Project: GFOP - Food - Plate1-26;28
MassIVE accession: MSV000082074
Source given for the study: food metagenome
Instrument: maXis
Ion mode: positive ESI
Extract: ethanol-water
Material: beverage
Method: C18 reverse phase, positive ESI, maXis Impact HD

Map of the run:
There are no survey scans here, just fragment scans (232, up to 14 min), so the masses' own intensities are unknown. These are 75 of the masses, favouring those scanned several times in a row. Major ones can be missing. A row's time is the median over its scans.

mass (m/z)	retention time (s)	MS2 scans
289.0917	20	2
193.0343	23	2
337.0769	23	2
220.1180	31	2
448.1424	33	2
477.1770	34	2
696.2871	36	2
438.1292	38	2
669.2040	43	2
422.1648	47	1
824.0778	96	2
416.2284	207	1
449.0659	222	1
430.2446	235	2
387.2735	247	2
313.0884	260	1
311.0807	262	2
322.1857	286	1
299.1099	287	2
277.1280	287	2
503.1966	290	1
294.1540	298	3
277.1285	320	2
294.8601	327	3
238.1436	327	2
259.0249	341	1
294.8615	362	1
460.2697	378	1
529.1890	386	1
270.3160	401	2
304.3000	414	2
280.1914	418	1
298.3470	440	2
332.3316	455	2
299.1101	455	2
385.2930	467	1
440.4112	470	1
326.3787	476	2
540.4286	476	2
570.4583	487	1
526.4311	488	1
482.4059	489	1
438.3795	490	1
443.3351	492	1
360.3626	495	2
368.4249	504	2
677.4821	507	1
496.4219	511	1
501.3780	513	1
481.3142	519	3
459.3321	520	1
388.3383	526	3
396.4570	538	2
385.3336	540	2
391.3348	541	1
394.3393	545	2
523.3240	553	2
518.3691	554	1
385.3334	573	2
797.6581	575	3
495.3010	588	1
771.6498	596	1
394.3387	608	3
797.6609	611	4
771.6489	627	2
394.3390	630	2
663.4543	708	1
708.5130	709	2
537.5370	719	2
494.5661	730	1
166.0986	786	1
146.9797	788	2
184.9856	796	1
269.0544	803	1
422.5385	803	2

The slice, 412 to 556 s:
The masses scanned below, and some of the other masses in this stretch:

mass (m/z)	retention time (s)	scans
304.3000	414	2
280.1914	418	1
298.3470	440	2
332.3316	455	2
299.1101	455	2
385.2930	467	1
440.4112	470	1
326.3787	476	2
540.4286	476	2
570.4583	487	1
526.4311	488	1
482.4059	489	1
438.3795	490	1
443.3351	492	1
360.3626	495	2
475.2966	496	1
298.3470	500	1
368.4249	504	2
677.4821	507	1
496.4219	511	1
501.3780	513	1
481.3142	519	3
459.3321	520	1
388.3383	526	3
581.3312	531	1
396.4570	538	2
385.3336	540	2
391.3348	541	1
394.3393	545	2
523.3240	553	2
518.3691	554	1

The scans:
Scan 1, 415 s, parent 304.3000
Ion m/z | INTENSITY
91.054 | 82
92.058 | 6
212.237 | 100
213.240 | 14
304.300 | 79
The ion is C21H38N+.
Fragment ions:
- 91.054 = C7H7+
- 212.237 = C14H30N+ loss of C7H8
- 304.300 = C21H38N+ precursor

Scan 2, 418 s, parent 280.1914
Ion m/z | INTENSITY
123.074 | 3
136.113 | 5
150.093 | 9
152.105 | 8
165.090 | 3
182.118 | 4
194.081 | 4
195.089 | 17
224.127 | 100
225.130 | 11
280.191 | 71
Ion C16H26NO3+, likely [M+H]+ of C16H25NO3; structure open.
Fragment ions:
- 194.081 = C10H12NO3+ loss of C6H14
- 195.089 = C10H13NO3+•
- 224.127 = C12H18NO3+ loss of C4H8
- 280.191 = C16H26NO3+ precursor

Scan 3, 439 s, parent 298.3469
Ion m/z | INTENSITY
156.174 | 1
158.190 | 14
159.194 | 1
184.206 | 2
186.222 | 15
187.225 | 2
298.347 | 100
The ion is C20H44N+.
Fragment ions:
- 156.174 = C10H22N+ loss of C10H22
- 158.190 = C10H24N+ loss of C10H20
- 184.206 = C12H26N+ loss of C8H18
- 186.222 = C12H28N+ loss of C8H16
- 298.347 = C20H44N+ precursor

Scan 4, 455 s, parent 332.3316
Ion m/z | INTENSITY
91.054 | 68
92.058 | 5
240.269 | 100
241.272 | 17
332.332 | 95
Benzyl-dimethyl-tetradecylammonium, CCCCCCCCCCCCCC[N+](C)(C)Cc1ccccc1 or a close isomer (C23H42N, [M]+).
Fragment ions:
- 91.054 = C7H7+
- 240.269 = C16H34N+ loss of C7H8
- 332.332 = C23H42N+ precursor

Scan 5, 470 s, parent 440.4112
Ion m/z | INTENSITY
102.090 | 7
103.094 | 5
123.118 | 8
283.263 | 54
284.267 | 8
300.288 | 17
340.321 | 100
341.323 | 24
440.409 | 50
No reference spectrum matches. Ranked ion formulas (unconfirmed): C27H54NO3+, score 0.52. Top candidate: [M+H]+ of C27H53NO3. If C27H54NO3+: fragments: 340.321 C21H42NO2+, 283.263 C18H35O2+.

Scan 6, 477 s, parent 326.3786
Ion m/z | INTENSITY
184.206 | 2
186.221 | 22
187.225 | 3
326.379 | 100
Didecyl-dimethylammonium, CCCCCCCCCC[N+](C)(C)CCCCCCCCCC or a close isomer (C22H48N, [M]+). Likely class: Organonitrogen compounds.
Fragment ions:
- 184.206 = C12H26N+ loss of C10H22
- 186.221 = C12H28N+ loss of C10H20
- 326.379 = C22H48N+ precursor

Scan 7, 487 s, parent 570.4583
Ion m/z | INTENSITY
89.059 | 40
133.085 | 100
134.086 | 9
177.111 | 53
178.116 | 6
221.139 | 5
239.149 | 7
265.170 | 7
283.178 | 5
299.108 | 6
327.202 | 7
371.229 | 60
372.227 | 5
Ion C29H64NO9+, likely [M+NH4]+ of C29H60O9; structure open.
Fragment ions:
- 89.059 = C4H9O2+
- 133.085 = C6H13O3+
- 177.111 = C8H17O4+
- 239.149 = C10H23O6+
- 327.202 = C14H31O8+
Possible structures for C29H60O9 [M+NH4]+ (probability):
- CCCCCCCCCCCC(C)OCCOCCOCCOCCOCCOCCOCCOCCO 26%
- CCCCCCCCCCCCCOCCOCCOCCOCCOCCOCCOCCOCCO 14%
- CCCCCCCCCCC(CC)OCCOCCOCCOCCOCCOCCOCCOCCO (in silico) 4%
- CCCCCCC(CCCCCC)OCCOCCOCCOCCOCCOCCOCCOCCO (in silico) 3%
- other 53%

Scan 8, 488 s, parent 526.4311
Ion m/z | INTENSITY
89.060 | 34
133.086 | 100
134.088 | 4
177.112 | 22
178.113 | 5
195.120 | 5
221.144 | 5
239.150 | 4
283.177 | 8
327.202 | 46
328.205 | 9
Ion C27H60NO8+, likely [M+NH4]+ of C27H56O8; structure open. Likely class: Organooxygen compounds.
Fragment ions:
- 327.202 = C14H31O8+ loss of C13H29N
Possible structures for C27H56O8 [M+NH4]+ (probability):
- CCCCCCCCCCCCCOCCOCCOCCOCCOCCOCCOCCO 19%
- CCCCCCCCCCCC(C)OCCOCCOCCOCCOCCOCCOCCO (in silico) 10%
- other 71%

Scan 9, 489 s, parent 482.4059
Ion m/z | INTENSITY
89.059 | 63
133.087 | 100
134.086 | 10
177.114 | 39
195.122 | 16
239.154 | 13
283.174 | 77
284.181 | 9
The ion is C25H56NO7+.
Fragment ions:
- 195.122 = C8H19O5+
- 283.174 = C12H27O7+ loss of C13H29N

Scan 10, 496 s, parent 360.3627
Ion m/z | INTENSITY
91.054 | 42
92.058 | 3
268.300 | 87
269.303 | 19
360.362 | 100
Cetalkonium, CCCCCCCCCCCCCCCC[N+](C)(C)Cc1ccccc1 or a close isomer (C25H46N, [M]+).
Fragment ions:
- 91.054 = C7H7+
- 268.300 = C18H38N+ loss of C7H8
- 360.362 = C25H46N+ precursor

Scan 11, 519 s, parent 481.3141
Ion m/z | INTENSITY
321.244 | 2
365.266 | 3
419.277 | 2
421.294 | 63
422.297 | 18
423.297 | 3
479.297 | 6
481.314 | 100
Tentatively CCCCCCCCCCCCCCCC(CC(=O)OC(CO)COC(C)=O)OC(C)=O or a related isomer (C25H46O7, [M+Na]+).
Fragment ions:
- 365.266 = C20H38NaO4+ loss of C5H8O3
- 421.294 = C25H41O5+
- 481.314 = C25H46NaO7+ precursor
Possible structures for C25H46O7 [M+Na]+ (probability):
- CCCCCCCCCCCCCCCC(CC(=O)OC(CO)COC(C)=O)OC(C)=O 16%
- other 84%

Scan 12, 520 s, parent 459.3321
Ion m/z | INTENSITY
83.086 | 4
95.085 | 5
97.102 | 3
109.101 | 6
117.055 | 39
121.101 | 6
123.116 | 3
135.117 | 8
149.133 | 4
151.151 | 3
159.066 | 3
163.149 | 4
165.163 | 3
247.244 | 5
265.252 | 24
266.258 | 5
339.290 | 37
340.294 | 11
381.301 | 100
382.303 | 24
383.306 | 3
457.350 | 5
Elutes with scan 11, and the two masses fit one molecule, C25H46O7, as [M+Na]+ there and [M+H]+ here. That would make the ion C25H47O7+.

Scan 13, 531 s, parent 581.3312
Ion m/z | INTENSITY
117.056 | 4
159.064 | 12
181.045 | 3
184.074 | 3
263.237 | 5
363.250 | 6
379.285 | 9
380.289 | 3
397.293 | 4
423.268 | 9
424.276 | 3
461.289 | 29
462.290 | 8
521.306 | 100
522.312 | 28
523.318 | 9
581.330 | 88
Ion C29H50NaO10+, likely [M+Na]+ of C29H50O10; structure open.
Fragment ions:
- 159.064 = C7H11O4+
- 263.237 = C18H31O+
- 363.250 = C20H36NaO4+
- 379.285 = C23H39O4+
- 461.289 = C27H41O6+
- 521.306 = C27H46NaO8+ loss of C2H4O2
- 581.330 = C29H50NaO10+ precursor

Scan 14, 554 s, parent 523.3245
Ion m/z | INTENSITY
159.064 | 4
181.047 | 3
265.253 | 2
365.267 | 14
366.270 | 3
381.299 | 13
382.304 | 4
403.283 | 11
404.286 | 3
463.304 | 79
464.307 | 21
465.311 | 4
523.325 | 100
Tentatively 2,3-diacetyloxypropyl 12-acetyloxyoctadecanoate, CCCCCCC(CCCCCCCCCCC(=O)OCC(COC(C)=O)OC(C)=O)OC(C)=O or a related isomer (C27H48O8, [M+Na]+).
Fragment ions:
- 159.064 = C7H11O4+
- 181.047 = C7H10NaO4+
- 381.299 = C23H41O4+ loss of C4H7NaO4
- 403.283 = C25H39O4+
- 523.325 = C27H48NaO8+ precursor
Possible structures for C27H48O8 [M+Na]+ (probability):
- 2,3-diacetyloxypropyl 12-acetyloxyoctadecanoate, CCCCCCC(CCCCCCCCCCC(=O)OCC(COC(C)=O)OC(C)=O)OC(C)=O 37%
- 1,3-diacetyloxypropan-2-yl 12-acetyloxyoctadecanoate, CCCCCCC(CCCCCCCCCCC(=O)OC(COC(C)=O)COC(C)=O)OC(C)=O 7%
- CCCCCCCC(CCCCCCCCCC(=O)OCC(COC(C)=O)OC(C)=O)OC(C)=O 6%
- 2,3-diacetyloxypropyl 3-acetyloxyoctadecanoate, CCCCCCCCCCCCCCCC(CC(=O)OCC(COC(C)=O)OC(C)=O)OC(C)=O 3%
- other 47%

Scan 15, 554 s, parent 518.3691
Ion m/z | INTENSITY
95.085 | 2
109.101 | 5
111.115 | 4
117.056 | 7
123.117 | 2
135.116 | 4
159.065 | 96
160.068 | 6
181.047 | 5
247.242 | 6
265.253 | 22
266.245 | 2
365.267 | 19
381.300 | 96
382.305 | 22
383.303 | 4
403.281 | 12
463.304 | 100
Appears at about the same time as scan 14, and the two masses fit one molecule, C27H48O8, as [M+Na]+ there and [M+NH4]+ here. The ion is then C27H52NO8+.
Fragment ions:
- 109.101 = C8H13+
- 159.065 = C7H11O4+
- 247.242 = C18H31+
- 265.253 = C18H33O+
- 381.300 = C23H41O4+ loss of C4H11NO4

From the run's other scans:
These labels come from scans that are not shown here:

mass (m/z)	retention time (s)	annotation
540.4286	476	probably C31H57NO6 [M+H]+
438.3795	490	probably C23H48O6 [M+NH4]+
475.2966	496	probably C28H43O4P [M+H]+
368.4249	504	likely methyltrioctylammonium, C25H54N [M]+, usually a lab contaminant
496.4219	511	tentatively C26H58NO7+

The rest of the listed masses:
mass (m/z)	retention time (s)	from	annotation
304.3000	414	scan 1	C21H38N+
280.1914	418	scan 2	probably C16H25NO3 [M+H]+
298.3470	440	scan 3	C20H44N+
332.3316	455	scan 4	Benzyl-dimethyl-tetradecylammonium or an isomer, C23H42N [M]+, usually a lab contaminant
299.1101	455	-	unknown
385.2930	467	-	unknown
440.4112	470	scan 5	unknown
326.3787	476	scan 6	Didecyl-dimethylammonium or an isomer, C22H48N [M]+, usually a lab contaminant
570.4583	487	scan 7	probably C29H60O9 [M+NH4]+
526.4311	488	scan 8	probably C27H56O8 [M+NH4]+
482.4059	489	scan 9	C25H56NO7+
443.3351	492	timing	probably [M+Na]+ of the molecule that gives 438.3795 (C23H48O6)
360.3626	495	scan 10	Cetalkonium or an isomer, C25H46N [M]+, usually a lab contaminant
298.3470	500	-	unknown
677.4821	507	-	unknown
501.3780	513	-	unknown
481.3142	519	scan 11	tentatively CCCCCCCCCCCCCCCC(CC(=O)OC(CO)COC(C)=O)OC(C)=O or an isomer, C25H46O7 [M+Na]+
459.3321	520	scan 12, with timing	probably [M+H]+ of the molecule that gives 481.3142 (C25H46O7)
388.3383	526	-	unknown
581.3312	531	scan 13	probably C29H50O10 [M+Na]+
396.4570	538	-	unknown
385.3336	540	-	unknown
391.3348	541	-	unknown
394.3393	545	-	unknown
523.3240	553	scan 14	tentatively 2,3-diacetyloxypropyl 12-acetyloxyoctadecanoate or an isomer, C27H48O8 [M+Na]+
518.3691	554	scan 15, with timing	probably [M+NH4]+ of the molecule that gives 523.3240 (C27H48O8)

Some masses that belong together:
- At 490 s, 2 masses probably come from one molecule, C23H48O6: 438.3795 [M+NH4]+ and 443.3351 [M+Na]+.
- At 519 s, 2 masses probably come from one molecule, tentatively CCCCCCCCCCCCCCCC(CC(=O)OC(CO)COC(C)=O)OC(C)=O or an isomer (C25H46O7): 481.3142 [M+Na]+ and 459.3321 [M+H]+.
- At 553 s, 2 masses probably come from one molecule, tentatively 2,3-diacetyloxypropyl 12-acetyloxyoctadecanoate or an isomer (C27H48O8): 523.3240 [M+Na]+ and 518.3691 [M+NH4]+.